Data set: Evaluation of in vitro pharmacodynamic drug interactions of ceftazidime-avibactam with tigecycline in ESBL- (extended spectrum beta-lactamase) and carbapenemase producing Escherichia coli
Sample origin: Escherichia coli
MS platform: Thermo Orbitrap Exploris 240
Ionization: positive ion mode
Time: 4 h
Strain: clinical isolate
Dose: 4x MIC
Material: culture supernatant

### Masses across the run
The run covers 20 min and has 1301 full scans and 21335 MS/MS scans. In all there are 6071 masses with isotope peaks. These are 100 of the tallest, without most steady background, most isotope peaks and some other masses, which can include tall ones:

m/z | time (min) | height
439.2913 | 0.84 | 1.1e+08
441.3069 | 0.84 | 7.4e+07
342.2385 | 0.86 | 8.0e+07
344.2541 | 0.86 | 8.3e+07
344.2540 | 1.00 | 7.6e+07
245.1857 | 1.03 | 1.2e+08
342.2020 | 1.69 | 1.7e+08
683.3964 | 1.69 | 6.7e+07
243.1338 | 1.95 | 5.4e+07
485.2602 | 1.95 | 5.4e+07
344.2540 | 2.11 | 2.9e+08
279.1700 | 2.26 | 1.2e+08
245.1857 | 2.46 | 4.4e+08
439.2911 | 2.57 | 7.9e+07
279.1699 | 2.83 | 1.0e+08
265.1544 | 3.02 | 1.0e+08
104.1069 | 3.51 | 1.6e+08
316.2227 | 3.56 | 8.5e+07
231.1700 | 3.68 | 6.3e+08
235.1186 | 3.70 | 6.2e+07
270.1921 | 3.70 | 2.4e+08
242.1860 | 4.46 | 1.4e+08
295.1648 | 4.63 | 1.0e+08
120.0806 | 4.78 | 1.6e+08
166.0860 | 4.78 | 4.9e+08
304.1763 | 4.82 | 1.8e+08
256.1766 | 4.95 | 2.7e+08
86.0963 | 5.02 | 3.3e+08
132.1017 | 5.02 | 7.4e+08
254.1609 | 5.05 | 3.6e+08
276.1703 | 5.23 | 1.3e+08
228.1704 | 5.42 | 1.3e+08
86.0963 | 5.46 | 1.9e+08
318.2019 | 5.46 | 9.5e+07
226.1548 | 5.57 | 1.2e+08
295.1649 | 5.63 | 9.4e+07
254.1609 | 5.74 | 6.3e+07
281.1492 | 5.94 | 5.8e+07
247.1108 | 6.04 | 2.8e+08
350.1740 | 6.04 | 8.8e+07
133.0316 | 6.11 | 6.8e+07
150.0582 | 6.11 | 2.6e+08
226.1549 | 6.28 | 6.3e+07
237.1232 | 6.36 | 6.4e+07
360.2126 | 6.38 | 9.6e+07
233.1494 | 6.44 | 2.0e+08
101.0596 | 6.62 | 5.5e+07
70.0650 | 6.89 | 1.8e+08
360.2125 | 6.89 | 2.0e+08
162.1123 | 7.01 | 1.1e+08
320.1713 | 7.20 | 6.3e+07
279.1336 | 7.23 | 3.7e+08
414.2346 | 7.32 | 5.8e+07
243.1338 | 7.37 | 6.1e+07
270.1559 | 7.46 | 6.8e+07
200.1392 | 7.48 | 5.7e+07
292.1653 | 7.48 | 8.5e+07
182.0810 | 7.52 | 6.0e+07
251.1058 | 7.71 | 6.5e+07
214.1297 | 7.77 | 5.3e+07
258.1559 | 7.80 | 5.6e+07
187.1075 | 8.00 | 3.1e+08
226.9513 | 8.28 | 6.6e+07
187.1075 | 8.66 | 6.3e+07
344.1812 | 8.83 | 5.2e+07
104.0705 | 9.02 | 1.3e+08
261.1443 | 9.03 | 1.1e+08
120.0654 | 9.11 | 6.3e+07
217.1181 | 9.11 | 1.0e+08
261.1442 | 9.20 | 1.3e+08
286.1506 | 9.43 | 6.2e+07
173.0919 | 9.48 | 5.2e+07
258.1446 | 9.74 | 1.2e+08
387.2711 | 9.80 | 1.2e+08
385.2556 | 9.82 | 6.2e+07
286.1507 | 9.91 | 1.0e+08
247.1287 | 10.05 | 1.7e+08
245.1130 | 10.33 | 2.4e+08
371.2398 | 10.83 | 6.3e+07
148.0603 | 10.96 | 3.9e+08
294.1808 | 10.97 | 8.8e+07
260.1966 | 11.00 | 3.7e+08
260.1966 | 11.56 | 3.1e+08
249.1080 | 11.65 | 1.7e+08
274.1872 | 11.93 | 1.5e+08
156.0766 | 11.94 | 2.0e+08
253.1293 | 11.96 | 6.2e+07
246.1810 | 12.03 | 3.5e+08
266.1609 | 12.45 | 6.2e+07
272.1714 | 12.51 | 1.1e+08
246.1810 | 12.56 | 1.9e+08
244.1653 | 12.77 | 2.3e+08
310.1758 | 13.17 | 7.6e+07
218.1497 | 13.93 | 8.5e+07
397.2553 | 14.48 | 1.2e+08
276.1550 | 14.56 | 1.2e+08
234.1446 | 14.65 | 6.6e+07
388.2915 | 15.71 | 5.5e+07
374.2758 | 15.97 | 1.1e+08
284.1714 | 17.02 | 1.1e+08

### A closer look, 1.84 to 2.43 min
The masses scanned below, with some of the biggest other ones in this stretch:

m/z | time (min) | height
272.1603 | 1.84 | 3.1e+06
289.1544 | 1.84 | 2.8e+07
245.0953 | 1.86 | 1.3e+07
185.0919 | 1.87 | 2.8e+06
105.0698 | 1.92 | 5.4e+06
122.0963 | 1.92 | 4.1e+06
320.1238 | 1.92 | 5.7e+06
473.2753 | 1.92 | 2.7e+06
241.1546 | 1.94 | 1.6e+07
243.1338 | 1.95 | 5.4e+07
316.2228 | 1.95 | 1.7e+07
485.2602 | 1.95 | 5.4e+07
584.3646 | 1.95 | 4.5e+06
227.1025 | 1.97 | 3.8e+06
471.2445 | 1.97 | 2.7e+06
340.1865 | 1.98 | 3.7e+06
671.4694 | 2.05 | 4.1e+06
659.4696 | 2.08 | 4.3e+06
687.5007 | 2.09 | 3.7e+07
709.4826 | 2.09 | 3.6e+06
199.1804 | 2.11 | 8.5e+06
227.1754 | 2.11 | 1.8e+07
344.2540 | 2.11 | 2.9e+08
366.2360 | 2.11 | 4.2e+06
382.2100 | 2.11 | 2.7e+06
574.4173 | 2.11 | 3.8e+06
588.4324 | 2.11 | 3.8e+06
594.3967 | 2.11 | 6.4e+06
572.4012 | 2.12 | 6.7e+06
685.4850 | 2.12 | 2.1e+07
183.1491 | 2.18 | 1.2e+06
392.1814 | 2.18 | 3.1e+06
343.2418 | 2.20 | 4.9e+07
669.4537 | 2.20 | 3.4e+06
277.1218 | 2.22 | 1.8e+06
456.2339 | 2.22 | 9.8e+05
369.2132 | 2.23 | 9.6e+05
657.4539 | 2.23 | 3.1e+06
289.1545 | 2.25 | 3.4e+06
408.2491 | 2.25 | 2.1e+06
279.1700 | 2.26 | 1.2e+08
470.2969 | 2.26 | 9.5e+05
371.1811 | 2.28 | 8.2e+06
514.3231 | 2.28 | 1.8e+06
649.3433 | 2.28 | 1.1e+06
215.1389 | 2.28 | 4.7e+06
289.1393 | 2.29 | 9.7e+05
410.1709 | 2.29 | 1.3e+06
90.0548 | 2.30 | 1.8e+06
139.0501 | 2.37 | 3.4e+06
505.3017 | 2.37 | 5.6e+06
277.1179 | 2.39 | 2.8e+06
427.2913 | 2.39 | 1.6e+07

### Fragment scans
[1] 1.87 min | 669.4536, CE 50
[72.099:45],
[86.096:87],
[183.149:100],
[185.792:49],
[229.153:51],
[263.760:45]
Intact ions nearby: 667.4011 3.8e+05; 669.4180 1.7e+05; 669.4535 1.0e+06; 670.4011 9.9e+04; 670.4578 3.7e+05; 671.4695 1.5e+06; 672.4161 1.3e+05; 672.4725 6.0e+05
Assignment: Tentative composition C33H61N6O8+. This scan alone may not settle the call.

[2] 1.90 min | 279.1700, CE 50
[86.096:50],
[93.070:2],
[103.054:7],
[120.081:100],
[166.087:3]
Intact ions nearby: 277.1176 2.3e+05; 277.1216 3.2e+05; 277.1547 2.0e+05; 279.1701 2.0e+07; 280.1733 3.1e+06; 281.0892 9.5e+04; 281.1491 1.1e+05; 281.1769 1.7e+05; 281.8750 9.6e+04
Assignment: Assigned product ions: 120.081 C8H10N+, 103.054 C8H7+, 86.096 C5H12N+. [M+H]+ of C15H22N2O3; a weak lead is H-Phe-Leu-OH, CC(C)CC(NC(=O)C(N)Cc1ccccc1)C(=O)O or something close to it.

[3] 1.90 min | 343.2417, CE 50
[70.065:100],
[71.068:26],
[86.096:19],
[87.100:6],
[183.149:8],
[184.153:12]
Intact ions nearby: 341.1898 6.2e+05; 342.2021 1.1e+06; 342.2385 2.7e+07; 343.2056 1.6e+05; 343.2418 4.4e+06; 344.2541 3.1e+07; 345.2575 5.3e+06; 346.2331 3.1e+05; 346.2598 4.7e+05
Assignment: [M+H]+ of C17H31N3O4; a weak lead is diprotin A, CCC(C)C(N)C(=O)N1CCCC1C(=O)NC(C(=O)O)C(C)CC or something close to it. What was isolated is the M+1 isotope of that ion.

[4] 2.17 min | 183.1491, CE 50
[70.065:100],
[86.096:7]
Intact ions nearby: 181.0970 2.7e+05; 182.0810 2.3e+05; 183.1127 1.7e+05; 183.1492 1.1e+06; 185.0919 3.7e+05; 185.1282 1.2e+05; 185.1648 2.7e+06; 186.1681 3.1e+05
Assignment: Assigned product ions: 86.096 C5H12N+, 70.065 C4H8N+. Ion formula C10H19N2O+; adduct and structure open. Possibly formed in the source.

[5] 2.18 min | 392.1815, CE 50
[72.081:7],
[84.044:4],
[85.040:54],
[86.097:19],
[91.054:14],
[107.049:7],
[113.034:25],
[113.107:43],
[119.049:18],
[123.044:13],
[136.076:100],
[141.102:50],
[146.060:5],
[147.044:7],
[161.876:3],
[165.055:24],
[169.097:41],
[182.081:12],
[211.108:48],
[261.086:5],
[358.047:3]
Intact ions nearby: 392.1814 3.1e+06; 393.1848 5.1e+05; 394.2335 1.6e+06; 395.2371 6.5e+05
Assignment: Fragments: 211.108 C10H15N2O3+, 141.102 C7H13N2O+, 136.076 C8H10NO+, 85.040 C3H5N2O+. C19H26N3O6+; most likely C19H25N3O6 as [M+H]+. No structure assigned.
Structure candidates for C19H25N3O6 [M+H]+, most likely first: CC(C)CC1NC(=O)C(CC(=O)NC(Cc2ccc(O)cc2)C(=O)O)NC1=O (in silico), p=0.20; something else, p=0.80

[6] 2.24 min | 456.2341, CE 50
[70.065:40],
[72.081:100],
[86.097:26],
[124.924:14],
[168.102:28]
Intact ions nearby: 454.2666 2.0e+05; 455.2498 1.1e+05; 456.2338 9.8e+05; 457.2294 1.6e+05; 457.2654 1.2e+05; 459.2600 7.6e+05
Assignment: By mass alone: 168.102 C9H14NO2+, 86.097 C5H12N+, 72.081 C4H10N+, 70.065 C4H8N+. Often a marker: 86.097 (leucine or isoleucine immonium), 70.065 (proline immonium); isomers are possible. Ranked ion formulas (unconfirmed): C21H34N3O8+ 0.30. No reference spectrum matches.

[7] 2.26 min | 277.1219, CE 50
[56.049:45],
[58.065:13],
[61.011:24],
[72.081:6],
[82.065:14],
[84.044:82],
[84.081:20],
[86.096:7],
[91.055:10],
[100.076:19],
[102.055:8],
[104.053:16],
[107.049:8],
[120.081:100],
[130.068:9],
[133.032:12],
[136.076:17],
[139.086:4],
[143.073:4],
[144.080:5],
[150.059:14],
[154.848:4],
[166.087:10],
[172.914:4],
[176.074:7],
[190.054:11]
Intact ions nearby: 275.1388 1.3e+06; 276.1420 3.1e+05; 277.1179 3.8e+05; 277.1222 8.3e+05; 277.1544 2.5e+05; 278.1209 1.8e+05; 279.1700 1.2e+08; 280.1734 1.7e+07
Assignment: Assigned product ions: 120.081 C8H10N+, 84.044 C4H6NO+. Tentative composition C11H21N2O4S+. Class: Carboxylic acids and derivatives.
Structure candidates for C11H20N2O4S [M+H]+, most likely first: CCC(=O)NC(C)C(=O)NC(CCSC)C(=O)O, p=0.11; CCC(NC(C)=O)C(=O)NC(CCSC)C(=O)O (in silico), p=0.04; something else, p=0.85

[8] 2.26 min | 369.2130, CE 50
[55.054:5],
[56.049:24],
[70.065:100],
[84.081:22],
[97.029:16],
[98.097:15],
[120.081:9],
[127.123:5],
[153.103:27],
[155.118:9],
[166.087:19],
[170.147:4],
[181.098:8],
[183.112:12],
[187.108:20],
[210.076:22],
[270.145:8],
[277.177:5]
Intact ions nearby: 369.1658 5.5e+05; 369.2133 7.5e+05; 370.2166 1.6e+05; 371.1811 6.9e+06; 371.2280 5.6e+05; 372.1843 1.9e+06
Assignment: Peaks explained: 153.103 C8H13N2O+, 70.065 C4H8N+, 56.049 C3H6N+. Tentative composition C17H29N4O5+.

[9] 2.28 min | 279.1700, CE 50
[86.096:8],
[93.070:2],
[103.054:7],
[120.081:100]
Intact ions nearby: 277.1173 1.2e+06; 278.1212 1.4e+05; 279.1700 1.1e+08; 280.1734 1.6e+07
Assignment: [M+H]+ of C15H22N2O3; a weak lead is H-Phe-Leu-OH, CC(C)CC(NC(=O)C(N)Cc1ccccc1)C(=O)O or something close to it.

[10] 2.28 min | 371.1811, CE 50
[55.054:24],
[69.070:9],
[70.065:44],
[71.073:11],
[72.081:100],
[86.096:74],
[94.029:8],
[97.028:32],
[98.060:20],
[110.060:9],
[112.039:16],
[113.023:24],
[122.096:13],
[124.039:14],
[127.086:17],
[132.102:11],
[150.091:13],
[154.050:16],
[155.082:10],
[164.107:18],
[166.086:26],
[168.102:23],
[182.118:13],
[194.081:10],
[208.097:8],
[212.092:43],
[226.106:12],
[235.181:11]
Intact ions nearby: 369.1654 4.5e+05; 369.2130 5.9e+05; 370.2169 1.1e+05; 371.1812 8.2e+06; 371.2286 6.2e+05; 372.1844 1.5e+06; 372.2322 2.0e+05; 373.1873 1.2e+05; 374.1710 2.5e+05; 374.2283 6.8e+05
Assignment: Losses from the precursor: C8H13NO5 to 168.102. Fragments: 212.092 C10H14NO4+, 86.096 C5H12N+, 72.081 C4H10N+, 70.065 C4H8N+. C17H27N2O7+; most likely C17H26N2O7 as [M+H]+. No structure assigned.

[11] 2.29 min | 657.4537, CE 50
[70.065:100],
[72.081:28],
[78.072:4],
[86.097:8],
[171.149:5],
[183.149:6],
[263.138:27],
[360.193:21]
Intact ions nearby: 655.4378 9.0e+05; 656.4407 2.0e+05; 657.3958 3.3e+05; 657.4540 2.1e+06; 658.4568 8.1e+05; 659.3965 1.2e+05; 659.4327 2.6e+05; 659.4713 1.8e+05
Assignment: By mass alone: 171.149 C9H19N2O+, 86.097 C5H12N+, 72.081 C4H10N+, 70.065 C4H8N+. Often a marker: 70.065 (proline immonium); isomers are possible. Ranked ion formulas (unconfirmed): C32H61N6O8+ 0.41. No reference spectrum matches.

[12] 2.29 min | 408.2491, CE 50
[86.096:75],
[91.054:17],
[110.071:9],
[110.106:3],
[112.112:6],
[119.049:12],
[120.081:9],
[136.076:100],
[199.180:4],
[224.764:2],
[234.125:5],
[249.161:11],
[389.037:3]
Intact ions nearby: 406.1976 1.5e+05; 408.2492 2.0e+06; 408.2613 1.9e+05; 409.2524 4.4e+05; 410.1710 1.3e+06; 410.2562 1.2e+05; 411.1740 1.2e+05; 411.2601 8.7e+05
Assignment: C21H34N3O5+; most likely C21H33N3O5 as [M+H]+. No structure assigned.
Structure candidates for C21H33N3O5 [M+H]+, most likely first: Tyr-Leu-Leu, CC(C)CC(NC(=O)C(CC(C)C)NC(=O)C(N)Cc1ccc(O)cc1)C(=O)O, p=0.19; Neurotensin 11-13, CCC(C)C(NC(=O)C(N)Cc1ccc(O)cc1)C(=O)NC(CC(C)C)C(=O)O, p=0.12; Tyr-Leu-Ile, CCC(C)C(NC(=O)C(CC(C)C)NC(=O)C(N)Cc1ccc(O)cc1)C(=O)O, p=0.05; something else, p=0.64

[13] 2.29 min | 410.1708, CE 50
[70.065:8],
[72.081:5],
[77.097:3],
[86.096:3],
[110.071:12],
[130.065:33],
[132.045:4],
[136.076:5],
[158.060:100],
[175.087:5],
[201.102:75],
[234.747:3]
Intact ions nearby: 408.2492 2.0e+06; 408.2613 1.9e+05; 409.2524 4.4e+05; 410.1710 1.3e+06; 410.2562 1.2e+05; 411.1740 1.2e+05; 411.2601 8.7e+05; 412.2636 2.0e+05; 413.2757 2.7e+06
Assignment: Fragment formulas: 201.102 C12H13N2O+, 158.060 C10H8NO+, 136.076 C8H10NO+, 130.065 C9H8N+, 110.071 C5H8N3+, 70.065 C4H8N+. C22H24N3O5+; most likely C22H23N3O5 as [M+H]+. No structure assigned.

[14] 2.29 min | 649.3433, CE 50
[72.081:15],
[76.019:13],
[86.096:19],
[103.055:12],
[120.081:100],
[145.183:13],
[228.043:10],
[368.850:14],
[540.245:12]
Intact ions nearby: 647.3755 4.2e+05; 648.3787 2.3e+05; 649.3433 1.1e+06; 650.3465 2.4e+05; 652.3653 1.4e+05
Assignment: By mass alone: 120.081 C8H10N+, 103.055 C8H7+, 86.096 C5H12N+, 72.081 C4H10N+. Often a marker: 120.081 (phenylalanine immonium), 86.096 (leucine or isoleucine immonium); isomers are possible. No confident formula. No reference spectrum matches.

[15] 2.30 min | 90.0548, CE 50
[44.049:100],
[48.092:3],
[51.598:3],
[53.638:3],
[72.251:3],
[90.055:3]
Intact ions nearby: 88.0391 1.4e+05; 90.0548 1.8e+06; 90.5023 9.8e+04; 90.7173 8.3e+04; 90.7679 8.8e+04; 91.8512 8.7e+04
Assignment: Losses from the precursor: CH2O2 to 44.049. C3H8NO2+; most likely C3H7NO2 as [M+H]+. No structure assigned. This scan alone may not settle the call.
Structure candidates for C3H7NO2 [M+H]+, most likely first: Alanine, CC(N)C(=O)O, p=0.31; Sarcosine, CNCC(=O)O, p=0.03; beta-Alanine, NCCC(=O)O, p=0.03; something else, p=0.63

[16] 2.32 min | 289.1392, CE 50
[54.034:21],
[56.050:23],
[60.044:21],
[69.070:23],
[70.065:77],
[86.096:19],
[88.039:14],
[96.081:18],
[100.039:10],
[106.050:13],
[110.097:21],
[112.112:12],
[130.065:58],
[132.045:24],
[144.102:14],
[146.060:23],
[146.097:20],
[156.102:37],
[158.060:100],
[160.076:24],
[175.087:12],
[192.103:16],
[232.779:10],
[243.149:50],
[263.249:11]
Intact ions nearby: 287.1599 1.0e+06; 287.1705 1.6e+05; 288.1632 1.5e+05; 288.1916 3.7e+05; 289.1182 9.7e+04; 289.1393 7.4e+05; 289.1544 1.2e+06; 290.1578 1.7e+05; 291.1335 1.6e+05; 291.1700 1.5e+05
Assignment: By mass alone: 70.065 C4H8N+, 69.070 C5H9+, 60.044 C2H6NO+, 56.050 C3H6N+, 54.034 C3H4N+. Often a marker: 70.065 (proline immonium); isomers are possible. No confident formula. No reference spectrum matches. The spectrum may be mixed.

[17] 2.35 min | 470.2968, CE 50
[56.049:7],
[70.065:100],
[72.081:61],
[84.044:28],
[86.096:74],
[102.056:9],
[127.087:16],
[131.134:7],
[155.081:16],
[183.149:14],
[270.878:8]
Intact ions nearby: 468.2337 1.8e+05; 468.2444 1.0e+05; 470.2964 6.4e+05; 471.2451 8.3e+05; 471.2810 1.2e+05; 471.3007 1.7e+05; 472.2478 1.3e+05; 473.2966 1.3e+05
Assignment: C22H40N5O6+; most likely C22H39N5O6 as [M+H]+. No structure assigned. Class: Polypeptides. This scan alone may not settle the call.
Structure candidates for C22H39N5O6 [M+H]+, most likely first: CC(C)C(NC(=O)C(NC(=O)C(NC(=O)C1CCCN1C(=O)CN)C(C)C)C(C)C)C(=O)O (in silico), p=0.19; something else, p=0.81

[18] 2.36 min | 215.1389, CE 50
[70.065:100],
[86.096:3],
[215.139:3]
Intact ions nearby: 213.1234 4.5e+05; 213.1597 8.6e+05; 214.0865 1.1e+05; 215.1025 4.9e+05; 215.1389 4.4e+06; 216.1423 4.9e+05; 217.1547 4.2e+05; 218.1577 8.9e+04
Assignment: Ion formula C10H19N2O3+; adduct and structure open.

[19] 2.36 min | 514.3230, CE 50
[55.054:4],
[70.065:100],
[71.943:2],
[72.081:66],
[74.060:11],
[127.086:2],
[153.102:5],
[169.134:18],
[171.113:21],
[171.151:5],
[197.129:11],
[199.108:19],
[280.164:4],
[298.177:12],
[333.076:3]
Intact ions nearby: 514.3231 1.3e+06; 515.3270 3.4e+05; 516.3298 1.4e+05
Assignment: Assigned product ions: 171.113 C8H15N2O2+, 72.081 C4H10N+, 70.065 C4H8N+. C24H44N5O7+; most likely C24H43N5O7 as [M+H]+. No structure assigned.
Structure candidates for C24H43N5O7 [M+H]+, most likely first: CC(C)C(NC(=O)C(NC(=O)C(NC(=O)C1CCCN1C(=O)C(N)C(C)O)C(C)C)C(C)C)C(=O)O (in silico), p=0.22; something else, p=0.78

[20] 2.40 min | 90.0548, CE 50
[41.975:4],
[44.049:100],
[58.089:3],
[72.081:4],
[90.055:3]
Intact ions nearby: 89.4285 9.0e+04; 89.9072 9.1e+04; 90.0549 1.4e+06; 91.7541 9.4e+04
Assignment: Losses from the precursor: CH2O2 to 44.049. C3H8NO2+; most likely C3H7NO2 as [M+H]+. No structure assigned.
Structure candidates for C3H7NO2 [M+H]+, most likely first: Sarcosine, CNCC(=O)O, p=0.37; something else, p=0.63

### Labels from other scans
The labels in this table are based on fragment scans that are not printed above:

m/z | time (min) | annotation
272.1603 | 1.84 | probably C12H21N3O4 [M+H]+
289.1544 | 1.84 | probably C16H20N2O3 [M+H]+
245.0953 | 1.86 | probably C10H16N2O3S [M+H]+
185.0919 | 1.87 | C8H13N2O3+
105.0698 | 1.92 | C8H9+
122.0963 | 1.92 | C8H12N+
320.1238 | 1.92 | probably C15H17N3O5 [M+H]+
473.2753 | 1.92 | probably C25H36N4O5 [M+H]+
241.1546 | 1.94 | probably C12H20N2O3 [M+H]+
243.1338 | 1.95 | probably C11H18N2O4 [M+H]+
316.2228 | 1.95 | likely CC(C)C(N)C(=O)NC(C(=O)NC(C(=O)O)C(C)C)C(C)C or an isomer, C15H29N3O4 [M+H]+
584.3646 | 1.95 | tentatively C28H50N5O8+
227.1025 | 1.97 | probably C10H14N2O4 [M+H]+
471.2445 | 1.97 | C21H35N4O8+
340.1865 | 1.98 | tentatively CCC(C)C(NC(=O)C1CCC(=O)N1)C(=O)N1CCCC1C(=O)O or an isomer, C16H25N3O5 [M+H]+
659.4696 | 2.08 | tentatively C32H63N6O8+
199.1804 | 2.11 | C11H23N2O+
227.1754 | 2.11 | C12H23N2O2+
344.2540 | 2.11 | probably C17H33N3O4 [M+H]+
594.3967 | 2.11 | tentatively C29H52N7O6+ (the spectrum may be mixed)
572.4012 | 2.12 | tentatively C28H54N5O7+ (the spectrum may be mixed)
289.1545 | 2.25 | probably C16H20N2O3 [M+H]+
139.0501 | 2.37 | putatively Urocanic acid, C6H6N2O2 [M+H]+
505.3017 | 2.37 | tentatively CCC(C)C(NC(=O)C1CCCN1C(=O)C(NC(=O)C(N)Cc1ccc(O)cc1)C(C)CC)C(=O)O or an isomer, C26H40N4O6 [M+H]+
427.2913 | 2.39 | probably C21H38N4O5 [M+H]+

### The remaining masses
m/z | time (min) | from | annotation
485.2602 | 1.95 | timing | probably [2M+H]+ of the molecule that gives 243.1338 (C11H18N2O4)
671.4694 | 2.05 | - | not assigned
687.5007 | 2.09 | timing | probably [2M+H]+ of the molecule that gives 344.2540 (C17H33N3O4)
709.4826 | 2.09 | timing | probably [2M+Na]+ of the molecule that gives 344.2540 (C17H33N3O4)
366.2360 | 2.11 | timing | probably [M+Na]+ of the molecule that gives 344.2540 (C17H33N3O4)
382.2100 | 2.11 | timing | probably [M+K]+ of the molecule that gives 344.2540 (C17H33N3O4)
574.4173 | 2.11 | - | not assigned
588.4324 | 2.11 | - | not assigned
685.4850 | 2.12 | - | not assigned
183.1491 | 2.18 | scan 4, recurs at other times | C10H19N2O+ (perhaps background, or a peak's tail)
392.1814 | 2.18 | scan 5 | probably C19H25N3O6 [M+H]+
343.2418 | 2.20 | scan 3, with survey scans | probably an isotope peak of 342.2384
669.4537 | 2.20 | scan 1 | tentatively C33H61N6O8+
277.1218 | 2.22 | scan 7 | tentatively C11H21N2O4S+
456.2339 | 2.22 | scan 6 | not assigned
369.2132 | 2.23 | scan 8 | tentatively C17H29N4O5+
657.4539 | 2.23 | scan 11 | not assigned
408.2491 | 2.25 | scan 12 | probably C21H33N3O5 [M+H]+
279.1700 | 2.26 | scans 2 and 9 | tentatively H-Phe-Leu-OH or an isomer, C15H22N2O3 [M+H]+
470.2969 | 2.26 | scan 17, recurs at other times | probably C22H39N5O6 [M+H]+ (perhaps background, or a peak's tail)
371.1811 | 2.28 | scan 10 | probably C17H26N2O7 [M+H]+
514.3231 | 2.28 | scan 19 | probably C24H43N5O7 [M+H]+
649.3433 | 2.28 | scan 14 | not assigned
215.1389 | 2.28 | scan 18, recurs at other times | C10H19N2O3+ (perhaps background, or a peak's tail)
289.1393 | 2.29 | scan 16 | not assigned
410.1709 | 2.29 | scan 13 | probably C22H23N3O5 [M+H]+
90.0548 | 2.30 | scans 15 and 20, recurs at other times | probably C3H7NO2 [M+H]+ (perhaps background, or a peak's tail)
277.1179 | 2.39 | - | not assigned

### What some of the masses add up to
- At 1.95 min, 2 masses probably come from one molecule, C11H18N2O4: 243.1338 [M+H]+ and 485.2602 [2M+H]+.
- At 2.11 min, 5 masses probably come from one molecule, C17H33N3O4: 344.2540 [M+H]+, 366.2360 [M+Na]+, 382.2100 [M+K]+, 687.5007 [2M+H]+ and 709.4826 [2M+Na]+.